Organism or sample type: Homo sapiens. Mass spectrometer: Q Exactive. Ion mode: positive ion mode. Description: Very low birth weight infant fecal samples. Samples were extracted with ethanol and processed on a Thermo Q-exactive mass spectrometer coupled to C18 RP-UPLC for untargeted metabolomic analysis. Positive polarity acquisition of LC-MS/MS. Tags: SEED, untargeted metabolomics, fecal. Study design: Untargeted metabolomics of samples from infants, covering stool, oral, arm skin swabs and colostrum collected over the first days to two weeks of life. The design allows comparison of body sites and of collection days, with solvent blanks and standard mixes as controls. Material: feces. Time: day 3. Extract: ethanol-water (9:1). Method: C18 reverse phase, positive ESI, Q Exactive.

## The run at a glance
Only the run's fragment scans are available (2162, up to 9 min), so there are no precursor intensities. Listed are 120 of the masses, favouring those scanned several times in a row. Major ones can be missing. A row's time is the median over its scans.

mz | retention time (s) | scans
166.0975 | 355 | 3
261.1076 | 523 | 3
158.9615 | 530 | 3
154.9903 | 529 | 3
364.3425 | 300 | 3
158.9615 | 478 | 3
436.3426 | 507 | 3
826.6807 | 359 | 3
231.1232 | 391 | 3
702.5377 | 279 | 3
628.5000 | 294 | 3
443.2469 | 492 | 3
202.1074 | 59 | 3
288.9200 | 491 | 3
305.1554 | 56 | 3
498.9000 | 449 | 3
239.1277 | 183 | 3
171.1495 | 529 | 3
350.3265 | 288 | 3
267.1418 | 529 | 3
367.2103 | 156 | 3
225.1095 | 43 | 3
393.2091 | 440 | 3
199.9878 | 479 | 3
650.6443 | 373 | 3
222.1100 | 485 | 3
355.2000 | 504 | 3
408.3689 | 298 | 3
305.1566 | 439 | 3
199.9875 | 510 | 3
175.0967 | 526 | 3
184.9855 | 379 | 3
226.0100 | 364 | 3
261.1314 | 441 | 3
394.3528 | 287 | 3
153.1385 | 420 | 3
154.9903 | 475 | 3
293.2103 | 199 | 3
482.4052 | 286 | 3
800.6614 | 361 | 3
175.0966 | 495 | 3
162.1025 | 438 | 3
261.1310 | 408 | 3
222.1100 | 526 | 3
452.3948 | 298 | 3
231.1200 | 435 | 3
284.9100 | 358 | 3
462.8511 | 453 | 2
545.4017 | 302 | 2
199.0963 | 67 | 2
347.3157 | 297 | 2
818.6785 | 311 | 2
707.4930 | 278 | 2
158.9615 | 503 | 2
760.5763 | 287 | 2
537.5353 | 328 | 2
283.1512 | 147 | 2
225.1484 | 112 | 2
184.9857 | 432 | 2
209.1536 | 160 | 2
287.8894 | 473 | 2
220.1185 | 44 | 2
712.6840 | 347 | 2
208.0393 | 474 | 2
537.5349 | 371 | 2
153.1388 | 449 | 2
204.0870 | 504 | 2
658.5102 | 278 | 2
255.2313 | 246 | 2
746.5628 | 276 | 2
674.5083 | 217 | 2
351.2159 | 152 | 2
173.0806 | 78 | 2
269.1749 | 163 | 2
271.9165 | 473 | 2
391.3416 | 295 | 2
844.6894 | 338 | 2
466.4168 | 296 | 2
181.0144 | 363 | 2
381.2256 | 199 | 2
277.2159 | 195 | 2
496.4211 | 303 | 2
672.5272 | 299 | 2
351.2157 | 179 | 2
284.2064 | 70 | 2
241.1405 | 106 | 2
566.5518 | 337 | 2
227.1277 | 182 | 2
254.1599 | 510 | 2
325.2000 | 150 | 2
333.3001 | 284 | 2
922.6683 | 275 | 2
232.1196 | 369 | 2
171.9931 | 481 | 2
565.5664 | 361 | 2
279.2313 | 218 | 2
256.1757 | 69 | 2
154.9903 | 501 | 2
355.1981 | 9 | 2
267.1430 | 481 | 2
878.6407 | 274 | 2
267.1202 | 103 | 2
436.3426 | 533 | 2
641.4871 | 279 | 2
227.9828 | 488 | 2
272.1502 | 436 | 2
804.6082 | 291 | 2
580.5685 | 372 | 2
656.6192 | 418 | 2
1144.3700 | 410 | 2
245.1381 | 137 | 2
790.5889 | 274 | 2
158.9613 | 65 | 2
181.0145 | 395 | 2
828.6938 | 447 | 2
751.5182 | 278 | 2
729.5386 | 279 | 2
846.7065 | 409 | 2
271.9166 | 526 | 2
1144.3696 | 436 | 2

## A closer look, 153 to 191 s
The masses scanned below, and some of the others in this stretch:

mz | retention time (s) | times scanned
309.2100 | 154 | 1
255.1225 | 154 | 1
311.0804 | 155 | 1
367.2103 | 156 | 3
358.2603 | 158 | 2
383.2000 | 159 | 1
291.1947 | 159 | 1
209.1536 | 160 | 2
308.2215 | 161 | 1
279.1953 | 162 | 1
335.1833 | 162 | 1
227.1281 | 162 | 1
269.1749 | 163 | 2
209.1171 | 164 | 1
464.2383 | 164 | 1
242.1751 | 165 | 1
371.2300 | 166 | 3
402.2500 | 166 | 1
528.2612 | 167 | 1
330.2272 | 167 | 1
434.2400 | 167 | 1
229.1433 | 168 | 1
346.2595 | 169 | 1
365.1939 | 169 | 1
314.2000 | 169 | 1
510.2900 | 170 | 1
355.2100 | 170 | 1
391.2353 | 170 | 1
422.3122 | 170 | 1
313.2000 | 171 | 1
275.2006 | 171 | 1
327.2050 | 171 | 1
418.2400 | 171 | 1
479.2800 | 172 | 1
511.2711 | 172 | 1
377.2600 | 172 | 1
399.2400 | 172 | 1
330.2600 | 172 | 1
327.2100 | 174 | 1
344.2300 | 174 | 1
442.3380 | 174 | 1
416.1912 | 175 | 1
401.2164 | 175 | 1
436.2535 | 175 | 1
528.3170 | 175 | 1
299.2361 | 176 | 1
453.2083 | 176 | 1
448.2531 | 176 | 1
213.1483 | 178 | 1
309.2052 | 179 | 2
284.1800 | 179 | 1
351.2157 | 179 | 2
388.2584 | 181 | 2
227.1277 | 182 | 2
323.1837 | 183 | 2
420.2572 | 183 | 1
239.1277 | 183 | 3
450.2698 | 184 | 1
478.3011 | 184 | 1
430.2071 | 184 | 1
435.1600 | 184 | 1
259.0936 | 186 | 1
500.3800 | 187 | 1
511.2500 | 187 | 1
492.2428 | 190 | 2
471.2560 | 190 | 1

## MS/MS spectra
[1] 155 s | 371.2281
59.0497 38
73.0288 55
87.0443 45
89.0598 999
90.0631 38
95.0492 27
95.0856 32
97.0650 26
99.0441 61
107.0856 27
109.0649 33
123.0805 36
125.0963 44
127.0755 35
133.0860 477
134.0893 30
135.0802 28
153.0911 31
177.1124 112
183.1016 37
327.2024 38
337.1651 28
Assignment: Likely Octaethylene glycol, OCCOCCOCCOCCOCCOCCOCCOCCO or a close isomer (C16H34O9, [M+H]+). Class: Organooxygen compounds.
Ranked candidates for C16H34O9 [M+H]+:
0.43 Octaethylene glycol, OCCOCCOCCOCCOCCOCCOCCOCCO
0.57 not listed
Peak assignments:
m/z 73.0288 C3H5O2+
m/z 87.0443 C4H7O2+
m/z 89.0598 C4H9O2+
m/z 99.0441 C5H7O2+
m/z 125.0963 C8H13O+
m/z 133.0860 C6H13O3+
m/z 177.1124 C8H17O4+

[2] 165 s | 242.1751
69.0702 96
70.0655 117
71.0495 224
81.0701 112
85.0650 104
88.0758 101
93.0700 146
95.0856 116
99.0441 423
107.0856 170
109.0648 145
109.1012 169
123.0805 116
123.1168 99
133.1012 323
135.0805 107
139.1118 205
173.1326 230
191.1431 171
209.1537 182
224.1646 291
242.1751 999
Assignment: Likely formula C13H23NO3 ([M+H]+, ion C13H24NO3+).
Peak assignments:
m/z 69.0702 C5H9+
m/z 70.0655 C4H8N+
m/z 71.0495 C4H7O+
m/z 81.0701 C6H9+
m/z 85.0650 C5H9O+
m/z 88.0758 C4H10NO+
m/z 93.0700 C7H9+
m/z 95.0856 C7H11+
m/z 99.0441 C5H7O2+
m/z 107.0856 C8H11+
m/z 109.0648 C7H9O+
m/z 109.1012 C8H13+
m/z 123.0805 C8H11O+
m/z 123.1168 C9H15+
m/z 133.1012 C10H13+
m/z 139.1118 C9H15O+
m/z 224.1646 C13H22NO2+ loss of H2O
m/z 242.1751 C13H24NO3+ precursor

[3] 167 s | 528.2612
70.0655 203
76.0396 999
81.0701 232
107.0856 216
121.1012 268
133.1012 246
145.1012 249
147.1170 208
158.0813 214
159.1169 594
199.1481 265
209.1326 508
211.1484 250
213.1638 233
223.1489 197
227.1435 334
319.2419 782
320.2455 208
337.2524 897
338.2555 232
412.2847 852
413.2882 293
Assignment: Composition C26H42NO8S+; not identified further. Class: Steroids and steroid derivatives.
Peak assignments:
m/z 70.0655 C4H8N+
m/z 76.0396 C2H6NO2+
m/z 81.0701 C6H9+
m/z 107.0856 C8H11+
m/z 121.1012 C9H13+
m/z 133.1012 C10H13+
m/z 145.1012 C11H13+
m/z 147.1170 C11H15+
m/z 158.0813 C7H12NO3+
m/z 159.1169 C12H15+
m/z 199.1481 C15H19+
m/z 209.1326 C16H17+
m/z 211.1484 C16H19+
m/z 213.1638 C16H21+
m/z 223.1489 C17H19+
m/z 227.1435 C16H19O+
m/z 319.2419 C24H31+
m/z 337.2524 C24H33O+
m/z 412.2847 C23H40O6+•

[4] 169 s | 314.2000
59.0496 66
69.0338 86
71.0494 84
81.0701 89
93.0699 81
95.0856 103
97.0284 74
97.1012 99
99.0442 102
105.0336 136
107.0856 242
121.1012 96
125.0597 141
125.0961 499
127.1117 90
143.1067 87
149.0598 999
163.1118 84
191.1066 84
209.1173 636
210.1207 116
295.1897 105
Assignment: By mass alone: 121.1012 C9H13+, 107.0856 C8H11+, 97.1012 C7H13+, 95.0856 C7H11+, 93.0699 C7H9+, 81.0701 C6H9+, 59.0496 C3H7O+. No formula scored well. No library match.

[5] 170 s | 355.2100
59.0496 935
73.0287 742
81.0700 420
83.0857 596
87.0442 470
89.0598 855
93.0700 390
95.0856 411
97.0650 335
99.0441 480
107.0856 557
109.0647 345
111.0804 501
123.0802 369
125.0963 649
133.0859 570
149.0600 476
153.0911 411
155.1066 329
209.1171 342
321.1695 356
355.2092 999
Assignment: Ion formula probably C19H31O6+. This scan alone may not settle the call.
Peak assignments:
m/z 59.0496 C3H7O+
m/z 73.0287 C3H5O2+
m/z 81.0700 C6H9+
m/z 83.0857 C6H11+
m/z 87.0442 C4H7O2+
m/z 89.0598 C4H9O2+
m/z 93.0700 C7H9+
m/z 95.0856 C7H11+
m/z 97.0650 C6H9O+
m/z 99.0441 C5H7O2+
m/z 107.0856 C8H11+
m/z 109.0647 C7H9O+
m/z 111.0804 C7H11O+
m/z 123.0802 C8H11O+
m/z 125.0963 C8H13O+
m/z 133.0859 C6H13O3+
m/z 149.0600 C9H9O2+
m/z 153.0911 C9H13O2+
m/z 155.1066 C9H15O2+
m/z 209.1171 C12H17O3+
m/z 321.1695 C18H25O5+
m/z 355.2092 C19H31O6+ precursor

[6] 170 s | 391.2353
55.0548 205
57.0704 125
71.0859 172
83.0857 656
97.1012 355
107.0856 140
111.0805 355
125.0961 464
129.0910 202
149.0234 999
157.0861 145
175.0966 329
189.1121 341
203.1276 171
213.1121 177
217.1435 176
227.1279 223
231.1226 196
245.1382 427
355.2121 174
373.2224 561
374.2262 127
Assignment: Ion formula probably C19H35O8+.
Peak assignments:
m/z 55.0548 C4H7+
m/z 57.0704 C4H9+
m/z 71.0859 C5H11+
m/z 83.0857 C6H11+
m/z 97.1012 C7H13+
m/z 107.0856 C8H11+
m/z 111.0805 C7H11O+
m/z 125.0961 C8H13O+
m/z 129.0910 C7H13O2+
m/z 149.0234 C8H5O3+
m/z 157.0861 C8H13O3+
m/z 175.0966 C8H15O4+
m/z 189.1121 C9H17O4+
m/z 203.1276 C10H19O4+
m/z 213.1121 C11H17O4+
m/z 217.1435 C11H21O4+
m/z 227.1279 C12H19O4+
m/z 231.1226 C11H19O5+
m/z 245.1382 C12H21O5+
m/z 355.2121 C19H31O6+ loss of 2 H2O
m/z 373.2224 C19H33O7+ loss of H2O

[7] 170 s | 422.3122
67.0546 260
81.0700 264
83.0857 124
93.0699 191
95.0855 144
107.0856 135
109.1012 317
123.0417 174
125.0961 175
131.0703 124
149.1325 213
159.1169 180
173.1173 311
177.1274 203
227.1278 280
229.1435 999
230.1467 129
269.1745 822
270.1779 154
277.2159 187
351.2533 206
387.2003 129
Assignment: Likely the lipid MG 18:1;O3 (C21H40O7, [M+NH4]+).
Peak assignments:
m/z 67.0546 C5H7+
m/z 81.0700 C6H9+
m/z 83.0857 C6H11+
m/z 93.0699 C7H9+
m/z 95.0855 C7H11+
m/z 107.0856 C8H11+
m/z 109.1012 C8H13+
m/z 125.0961 C8H13O+
m/z 131.0703 C6H11O3+
m/z 149.1325 C11H17+
m/z 159.1169 C12H15+
m/z 173.1173 C9H17O3+
m/z 177.1274 C12H17O+
m/z 227.1278 C12H19O4+
m/z 229.1435 C12H21O4+
m/z 277.2159 C18H29O2+
m/z 351.2533 C21H35O4+

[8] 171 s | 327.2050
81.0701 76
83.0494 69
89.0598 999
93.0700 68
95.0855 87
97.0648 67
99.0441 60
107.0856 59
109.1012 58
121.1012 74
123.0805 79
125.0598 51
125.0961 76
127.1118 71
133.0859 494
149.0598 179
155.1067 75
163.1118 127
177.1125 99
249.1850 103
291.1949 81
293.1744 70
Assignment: By mass alone: 121.1012 C9H13+, 109.1012 C8H13+, 107.0856 C8H11+, 95.0855 C7H11+, 93.0700 C7H9+, 89.0598 C4H9O2+, 81.0701 C6H9+. Possible markers: 89.0598 (polyethylene glycol unit). No formula scored well. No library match.

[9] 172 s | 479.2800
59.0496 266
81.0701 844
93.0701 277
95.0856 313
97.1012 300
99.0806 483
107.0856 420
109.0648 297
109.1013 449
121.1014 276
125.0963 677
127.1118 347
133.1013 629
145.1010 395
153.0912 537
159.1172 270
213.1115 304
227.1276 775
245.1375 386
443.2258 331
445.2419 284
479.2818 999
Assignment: By mass alone: 159.1172 C12H15+, 145.1010 C11H13+, 133.1013 C10H13+, 121.1014 C9H13+, 109.1013 C8H13+, 107.0856 C8H11+, 97.1012 C7H13+, 95.0856 C7H11+, 93.0701 C7H9+, 81.0701 C6H9+, 59.0496 C3H7O+. Tentative formulas, best first: C30H39O5+ 0.37; C27H43O5S+ 0.13. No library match.

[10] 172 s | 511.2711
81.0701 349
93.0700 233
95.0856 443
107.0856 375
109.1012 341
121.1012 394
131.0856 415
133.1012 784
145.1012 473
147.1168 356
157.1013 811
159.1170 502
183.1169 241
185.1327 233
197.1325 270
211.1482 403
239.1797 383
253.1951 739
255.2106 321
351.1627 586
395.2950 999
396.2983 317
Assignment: Likely formula C27H42O7S ([M+H]+, ion C27H43O7S+). Class: Steroids and steroid derivatives.
Peak assignments:
m/z 81.0701 C6H9+
m/z 93.0700 C7H9+
m/z 95.0856 C7H11+
m/z 107.0856 C8H11+
m/z 109.1012 C8H13+
m/z 121.1012 C9H13+
m/z 131.0856 C10H11+
m/z 133.1012 C10H13+
m/z 145.1012 C11H13+
m/z 147.1168 C11H15+
m/z 157.1013 C12H13+
m/z 159.1170 C12H15+
m/z 183.1169 C14H15+
m/z 185.1327 C14H17+
m/z 197.1325 C15H17+
m/z 211.1482 C16H19+
m/z 239.1797 C18H23+
m/z 253.1951 C19H25+
m/z 255.2106 C19H27+
m/z 351.1627 C19H27O4S+
m/z 395.2950 C24H43O2S+

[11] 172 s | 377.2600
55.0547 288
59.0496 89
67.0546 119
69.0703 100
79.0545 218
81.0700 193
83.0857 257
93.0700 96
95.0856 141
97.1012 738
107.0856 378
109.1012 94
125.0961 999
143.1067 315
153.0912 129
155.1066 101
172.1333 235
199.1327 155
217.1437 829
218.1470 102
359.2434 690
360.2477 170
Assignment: By mass alone: 109.1012 C8H13+, 107.0856 C8H11+, 97.1012 C7H13+, 95.0856 C7H11+, 93.0700 C7H9+, 83.0857 C6H11+, 81.0700 C6H9+, 79.0545 C6H7+, 69.0703 C5H9+, 67.0546 C5H7+, 59.0496 C3H7O+, 55.0547 C4H7+. No formula scored well. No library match.

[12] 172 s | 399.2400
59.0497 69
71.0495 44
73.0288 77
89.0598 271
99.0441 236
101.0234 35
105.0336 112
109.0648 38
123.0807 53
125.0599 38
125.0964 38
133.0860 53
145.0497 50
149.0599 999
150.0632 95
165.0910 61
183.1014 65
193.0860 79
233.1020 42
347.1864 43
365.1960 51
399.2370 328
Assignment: Ion formula probably C21H35O7+.
Ranked candidates for C21H34O7 [M+H]+:
0.46 CCCCOCCOCCOCCOCCOCCOC(=O)c1ccccc1
0.54 not listed
Peak assignments:
m/z 59.0497 C3H7O+
m/z 71.0495 C4H7O+
m/z 73.0288 C3H5O2+
m/z 89.0598 C4H9O2+
m/z 99.0441 C5H7O2+
m/z 105.0336 C7H5O+
m/z 123.0807 C8H11O+
m/z 133.0860 C6H13O3+
m/z 145.0497 C6H9O4+
m/z 149.0599 C9H9O2+
m/z 165.0910 C10H13O2+
m/z 183.1014 C10H15O3+
m/z 193.0860 C11H13O3+
m/z 233.1020 C10H17O6+
m/z 347.1864 C20H27O5+
m/z 365.1960 C20H29O6+
m/z 399.2370 C21H35O7+ precursor

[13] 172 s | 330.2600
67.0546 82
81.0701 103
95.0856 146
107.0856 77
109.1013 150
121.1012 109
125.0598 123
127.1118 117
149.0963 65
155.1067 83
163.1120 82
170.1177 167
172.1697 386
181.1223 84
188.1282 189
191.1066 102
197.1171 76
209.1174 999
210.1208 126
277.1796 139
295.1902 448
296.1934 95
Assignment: By mass alone: 121.1012 C9H13+, 109.1013 C8H13+, 107.0856 C8H11+, 95.0856 C7H11+, 81.0701 C6H9+, 67.0546 C5H7+. No formula scored well. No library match.

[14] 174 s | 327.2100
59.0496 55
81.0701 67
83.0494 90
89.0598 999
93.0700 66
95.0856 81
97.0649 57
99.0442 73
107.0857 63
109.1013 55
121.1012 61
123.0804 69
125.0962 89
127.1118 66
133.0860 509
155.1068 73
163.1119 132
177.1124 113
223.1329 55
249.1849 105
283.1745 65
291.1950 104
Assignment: By mass alone: 121.1012 C9H13+, 109.1013 C8H13+, 107.0857 C8H11+, 95.0856 C7H11+, 93.0700 C7H9+, 89.0598 C4H9O2+, 81.0701 C6H9+, 59.0496 C3H7O+. Possible markers: 89.0598 (polyethylene glycol unit). No formula scored well. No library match.

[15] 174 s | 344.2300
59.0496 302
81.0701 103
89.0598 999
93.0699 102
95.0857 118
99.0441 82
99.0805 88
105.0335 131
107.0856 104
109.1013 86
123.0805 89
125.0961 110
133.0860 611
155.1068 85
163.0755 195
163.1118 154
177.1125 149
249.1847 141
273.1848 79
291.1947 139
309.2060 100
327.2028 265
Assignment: [M+NH4]+ of C14H30O8, probably heptaethylene glycol, OCCOCCOCCOCCOCCOCCOCCO. Class: Organooxygen compounds. This scan alone may not settle the call.
Ranked candidates for C14H30O8 [M+NH4]+:
0.81 heptaethylene glycol, OCCOCCOCCOCCOCCOCCOCCO
0.19 not listed
Peak assignments:
m/z 59.0496 C3H7O+
m/z 81.0701 C6H9+
m/z 89.0598 C4H9O2+
m/z 93.0699 C7H9+
m/z 95.0857 C7H11+
m/z 99.0441 C5H7O2+
m/z 99.0805 C6H11O+
m/z 105.0335 C7H5O+
m/z 107.0856 C8H11+
m/z 109.1013 C8H13+
m/z 123.0805 C8H11O+
m/z 125.0961 C8H13O+
m/z 133.0860 C6H13O3+
m/z 155.1068 C9H15O2+
m/z 163.0755 C10H11O2+
m/z 163.1118 C11H15O+
m/z 177.1125 C8H17O4+
m/z 327.2028 C14H31O8+ loss of NH3

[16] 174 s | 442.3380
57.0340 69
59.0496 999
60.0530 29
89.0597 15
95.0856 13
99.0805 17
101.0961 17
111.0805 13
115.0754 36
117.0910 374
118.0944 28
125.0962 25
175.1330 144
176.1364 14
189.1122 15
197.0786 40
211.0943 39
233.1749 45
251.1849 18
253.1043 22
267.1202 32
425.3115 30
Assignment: [M+NH4]+ of C21H44O8, probably PPG (7), CC(O)COC(C)COC(C)COC(C)COC(C)COC(C)COC(C)CO. Class: Organooxygen compounds.
Ranked candidates for C21H44O8 [M+NH4]+:
0.85 PPG (7), CC(O)COC(C)COC(C)COC(C)COC(C)COC(C)COC(C)CO
0.03 CC(O)COCC(C)OCC(C)OCC(C)OCC(C)OCC(C)OCC(C)O
0.12 not listed
Peak assignments:
m/z 57.0340 C3H5O+
m/z 59.0496 C3H7O+
m/z 117.0910 C6H13O2+
m/z 175.1330 C9H19O3+
m/z 233.1749 C12H25O4+

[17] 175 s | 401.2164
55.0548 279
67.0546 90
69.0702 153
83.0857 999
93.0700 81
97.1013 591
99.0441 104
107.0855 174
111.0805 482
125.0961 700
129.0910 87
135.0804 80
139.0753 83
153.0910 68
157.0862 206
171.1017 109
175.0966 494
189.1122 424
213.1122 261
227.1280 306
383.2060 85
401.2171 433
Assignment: Ion formula probably C20H33O8+.
Peak assignments:
m/z 55.0548 C4H7+
m/z 67.0546 C5H7+
m/z 69.0702 C5H9+
m/z 83.0857 C6H11+
m/z 93.0700 C7H9+
m/z 97.1013 C7H13+
m/z 99.0441 C5H7O2+
m/z 107.0855 C8H11+
m/z 111.0805 C7H11O+
m/z 125.0961 C8H13O+
m/z 129.0910 C7H13O2+
m/z 135.0804 C9H11O+
m/z 139.0753 C8H11O2+
m/z 153.0910 C9H13O2+
m/z 157.0862 C8H13O3+
m/z 171.1017 C9H15O3+
m/z 175.0966 C8H15O4+
m/z 189.1122 C9H17O4+
m/z 213.1122 C11H17O4+
m/z 227.1280 C12H19O4+
m/z 383.2060 C20H31O7+ loss of H2O
m/z 401.2171 C20H33O8+ precursor

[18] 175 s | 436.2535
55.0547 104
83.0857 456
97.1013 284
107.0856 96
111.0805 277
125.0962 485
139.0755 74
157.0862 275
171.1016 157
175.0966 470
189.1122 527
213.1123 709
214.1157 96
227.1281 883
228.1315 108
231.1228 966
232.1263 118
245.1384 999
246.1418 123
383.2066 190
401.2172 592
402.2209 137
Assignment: Ion formula probably C20H38NO9+.
Peak assignments:
m/z 55.0547 C4H7+
m/z 83.0857 C6H11+
m/z 97.1013 C7H13+
m/z 107.0856 C8H11+
m/z 111.0805 C7H11O+
m/z 125.0962 C8H13O+
m/z 139.0755 C8H11O2+
m/z 157.0862 C8H13O3+
m/z 171.1016 C9H15O3+
m/z 175.0966 C8H15O4+
m/z 189.1122 C9H17O4+
m/z 213.1123 C11H17O4+
m/z 227.1281 C12H19O4+
m/z 231.1228 C11H19O5+
m/z 245.1384 C12H21O5+
m/z 383.2066 C20H31O7+ loss of 2 H2O + NH3
m/z 401.2172 C20H33O8+ loss of H2O + NH3

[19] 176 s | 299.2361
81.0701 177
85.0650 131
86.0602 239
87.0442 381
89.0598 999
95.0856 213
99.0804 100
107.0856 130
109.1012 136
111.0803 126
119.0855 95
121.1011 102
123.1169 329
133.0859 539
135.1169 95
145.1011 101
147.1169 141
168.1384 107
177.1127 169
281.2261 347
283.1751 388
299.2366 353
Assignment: Composition C21H31O+; not identified further. This scan alone may not settle the call. Some main peaks are unassigned, so the spectrum may be mixed.

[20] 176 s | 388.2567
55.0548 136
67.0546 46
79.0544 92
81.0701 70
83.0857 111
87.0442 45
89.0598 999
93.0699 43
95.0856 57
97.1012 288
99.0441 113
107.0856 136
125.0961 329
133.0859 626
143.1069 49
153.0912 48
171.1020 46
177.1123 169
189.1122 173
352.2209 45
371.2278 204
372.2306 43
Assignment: Ion formula probably C20H35N3NaO3+.
Peak assignments:
m/z 55.0548 C4H7+
m/z 67.0546 C5H7+
m/z 79.0544 C6H7+
m/z 81.0701 C6H9+
m/z 83.0857 C6H11+
m/z 87.0442 C4H7O2+
m/z 93.0699 C7H9+
m/z 95.0856 C7H11+
m/z 97.1012 C7H13+
m/z 99.0441 C5H7O2+
m/z 107.0856 C8H11+
m/z 125.0961 C8H13O+
m/z 143.1069 C8H15O2+
m/z 153.0912 C9H13O2+
m/z 171.1020 C9H15O3+
m/z 371.2278 C20H32N2NaO3+ loss of NH3

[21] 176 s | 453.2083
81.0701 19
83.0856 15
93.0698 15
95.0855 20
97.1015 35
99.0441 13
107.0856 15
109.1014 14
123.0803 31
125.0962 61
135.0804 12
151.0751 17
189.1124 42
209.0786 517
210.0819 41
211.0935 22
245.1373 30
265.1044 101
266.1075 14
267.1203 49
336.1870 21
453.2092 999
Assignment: Likely formula C21H34O9 ([M+Na]+, ion C21H34NaO9+).
Peak assignments:
m/z 97.1015 C7H13+
m/z 123.0803 C8H11O+
m/z 125.0962 C8H13O+
m/z 189.1124 C9H17O4+
m/z 209.0786 C9H14NaO4+
m/z 211.0935 C9H16NaO4+
m/z 265.1044 C12H18NaO5+
m/z 267.1203 C12H20NaO5+
m/z 453.2092 C21H34NaO9+ precursor

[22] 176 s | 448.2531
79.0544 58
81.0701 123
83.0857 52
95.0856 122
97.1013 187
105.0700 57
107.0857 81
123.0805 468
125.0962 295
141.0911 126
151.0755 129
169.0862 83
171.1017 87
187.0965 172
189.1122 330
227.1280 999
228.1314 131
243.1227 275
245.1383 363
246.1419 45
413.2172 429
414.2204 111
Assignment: Appears at about the same time as scan 21, and the two masses fit one molecule, C21H34O9, as [M+Na]+ there and [M+NH4]+ here. The ion is then C21H38NO9+.
Peak assignments:
m/z 79.0544 C6H7+
m/z 81.0701 C6H9+
m/z 83.0857 C6H11+
m/z 95.0856 C7H11+
m/z 97.1013 C7H13+
m/z 105.0700 C8H9+
m/z 107.0857 C8H11+
m/z 123.0805 C8H11O+
m/z 125.0962 C8H13O+
m/z 141.0911 C8H13O2+
m/z 151.0755 C9H11O2+
m/z 169.0862 C9H13O3+
m/z 171.1017 C9H15O3+
m/z 187.0965 C9H15O4+
m/z 189.1122 C9H17O4+
m/z 227.1280 C12H19O4+
m/z 243.1227 C12H19O5+
m/z 245.1383 C12H21O5+
m/z 413.2172 C21H33O8+ loss of H2O + NH3

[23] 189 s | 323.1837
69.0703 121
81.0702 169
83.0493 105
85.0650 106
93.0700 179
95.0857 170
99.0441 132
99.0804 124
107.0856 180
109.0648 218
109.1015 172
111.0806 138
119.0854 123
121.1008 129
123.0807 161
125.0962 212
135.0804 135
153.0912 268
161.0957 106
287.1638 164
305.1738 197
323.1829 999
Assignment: Ion formula probably C18H27O5+. This scan alone may not settle the call.
Peak assignments:
m/z 69.0703 C5H9+
m/z 81.0702 C6H9+
m/z 83.0493 C5H7O+
m/z 85.0650 C5H9O+
m/z 93.0700 C7H9+
m/z 95.0857 C7H11+
m/z 99.0441 C5H7O2+
m/z 99.0804 C6H11O+
m/z 107.0856 C8H11+
m/z 109.0648 C7H9O+
m/z 109.1015 C8H13+
m/z 111.0806 C7H11O+
m/z 119.0854 C9H11+
m/z 121.1008 C9H13+
m/z 123.0807 C8H11O+
m/z 125.0962 C8H13O+
m/z 135.0804 C9H11O+
m/z 153.0912 C9H13O2+
m/z 161.0957 C11H13O+
m/z 287.1638 C18H23O3+ loss of 2 H2O
m/z 305.1738 C18H25O4+ loss of H2O
m/z 323.1829 C18H27O5+ precursor

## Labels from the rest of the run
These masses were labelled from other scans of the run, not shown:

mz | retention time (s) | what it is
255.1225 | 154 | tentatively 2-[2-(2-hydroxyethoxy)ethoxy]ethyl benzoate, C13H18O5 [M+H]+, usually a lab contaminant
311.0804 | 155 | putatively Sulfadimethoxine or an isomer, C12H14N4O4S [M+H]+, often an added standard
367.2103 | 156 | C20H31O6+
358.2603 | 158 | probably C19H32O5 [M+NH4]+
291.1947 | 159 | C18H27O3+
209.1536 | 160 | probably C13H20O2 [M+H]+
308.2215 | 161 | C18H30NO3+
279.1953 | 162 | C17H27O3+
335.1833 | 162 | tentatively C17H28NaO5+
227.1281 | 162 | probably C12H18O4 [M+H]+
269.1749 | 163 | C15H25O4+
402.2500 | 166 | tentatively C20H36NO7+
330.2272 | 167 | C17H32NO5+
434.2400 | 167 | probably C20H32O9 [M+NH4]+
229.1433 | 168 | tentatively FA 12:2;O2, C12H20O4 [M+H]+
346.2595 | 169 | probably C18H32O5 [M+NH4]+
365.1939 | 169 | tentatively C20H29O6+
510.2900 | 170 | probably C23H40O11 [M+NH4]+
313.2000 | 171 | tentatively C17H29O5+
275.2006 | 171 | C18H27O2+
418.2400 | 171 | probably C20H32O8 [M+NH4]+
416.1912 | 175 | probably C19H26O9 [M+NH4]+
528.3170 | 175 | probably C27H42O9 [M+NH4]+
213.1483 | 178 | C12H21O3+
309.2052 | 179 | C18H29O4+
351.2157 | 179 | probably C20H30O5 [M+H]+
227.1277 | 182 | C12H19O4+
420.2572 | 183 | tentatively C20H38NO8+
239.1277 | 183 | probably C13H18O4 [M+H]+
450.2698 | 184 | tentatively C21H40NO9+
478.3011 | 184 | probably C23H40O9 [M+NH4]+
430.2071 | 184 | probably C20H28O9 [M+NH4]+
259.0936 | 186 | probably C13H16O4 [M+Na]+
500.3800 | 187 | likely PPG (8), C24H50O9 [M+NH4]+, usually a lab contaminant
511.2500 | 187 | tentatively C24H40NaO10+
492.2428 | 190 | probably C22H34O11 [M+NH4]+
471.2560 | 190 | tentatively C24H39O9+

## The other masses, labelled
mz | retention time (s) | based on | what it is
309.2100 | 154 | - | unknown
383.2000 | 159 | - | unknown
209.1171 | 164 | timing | probably [M+H-H2O]+ of the molecule that gives 227.1281 (C12H18O4)
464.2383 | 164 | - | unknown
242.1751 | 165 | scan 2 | probably C13H23NO3 [M+H]+
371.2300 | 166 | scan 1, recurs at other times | likely Octaethylene glycol or an isomer, C16H34O9 [M+H]+, usually a lab contaminant (perhaps background, or a peak's tail)
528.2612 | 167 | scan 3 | C26H42NO8S+
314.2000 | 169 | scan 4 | unknown
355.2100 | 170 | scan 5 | tentatively C19H31O6+
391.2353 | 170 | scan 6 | tentatively C19H35O8+
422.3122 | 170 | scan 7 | likely MG 18:1;O3, C21H40O7 [M+NH4]+
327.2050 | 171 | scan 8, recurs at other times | unknown (perhaps background, or a peak's tail)
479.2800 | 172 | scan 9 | unknown
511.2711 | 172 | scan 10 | probably C27H42O7S [M+H]+
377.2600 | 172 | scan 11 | unknown
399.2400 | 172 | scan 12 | tentatively C21H35O7+
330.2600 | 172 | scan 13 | unknown
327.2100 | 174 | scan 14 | unknown
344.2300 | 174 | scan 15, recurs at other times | likely heptaethylene glycol, C14H30O8 [M+NH4]+, usually a lab contaminant (perhaps background, or a peak's tail)
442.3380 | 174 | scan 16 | likely PPG (7), C21H44O8 [M+NH4]+, usually a lab contaminant
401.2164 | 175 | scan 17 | tentatively C20H33O8+
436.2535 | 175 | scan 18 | tentatively C20H38NO9+
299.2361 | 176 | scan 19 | probably C21H31O+ (the spectrum may be mixed)
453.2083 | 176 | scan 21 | probably C21H34O9 [M+Na]+
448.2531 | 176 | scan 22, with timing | probably [M+NH4]+ of the molecule that gives 453.2083 (C21H34O9)
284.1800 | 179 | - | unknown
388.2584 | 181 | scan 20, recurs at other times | tentatively C20H35N3NaO3+ (perhaps background, or a peak's tail)
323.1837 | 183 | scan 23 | tentatively C18H27O5+
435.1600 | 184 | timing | probably [M+Na]+ of the molecule that gives 430.2071 (C20H28O9)

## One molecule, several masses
- At 162 s, 2 masses probably come from one molecule, C12H18O4: 227.1281 [M+H]+ and 209.1171 [M+H-H2O]+.
- At 176 s, 2 masses probably come from one molecule, C21H34O9: 453.2083 [M+Na]+ and 448.2531 [M+NH4]+.
- At 184 s, 2 masses probably come from one molecule, C20H28O9: 430.2071 [M+NH4]+ and 435.1600 [M+Na]+.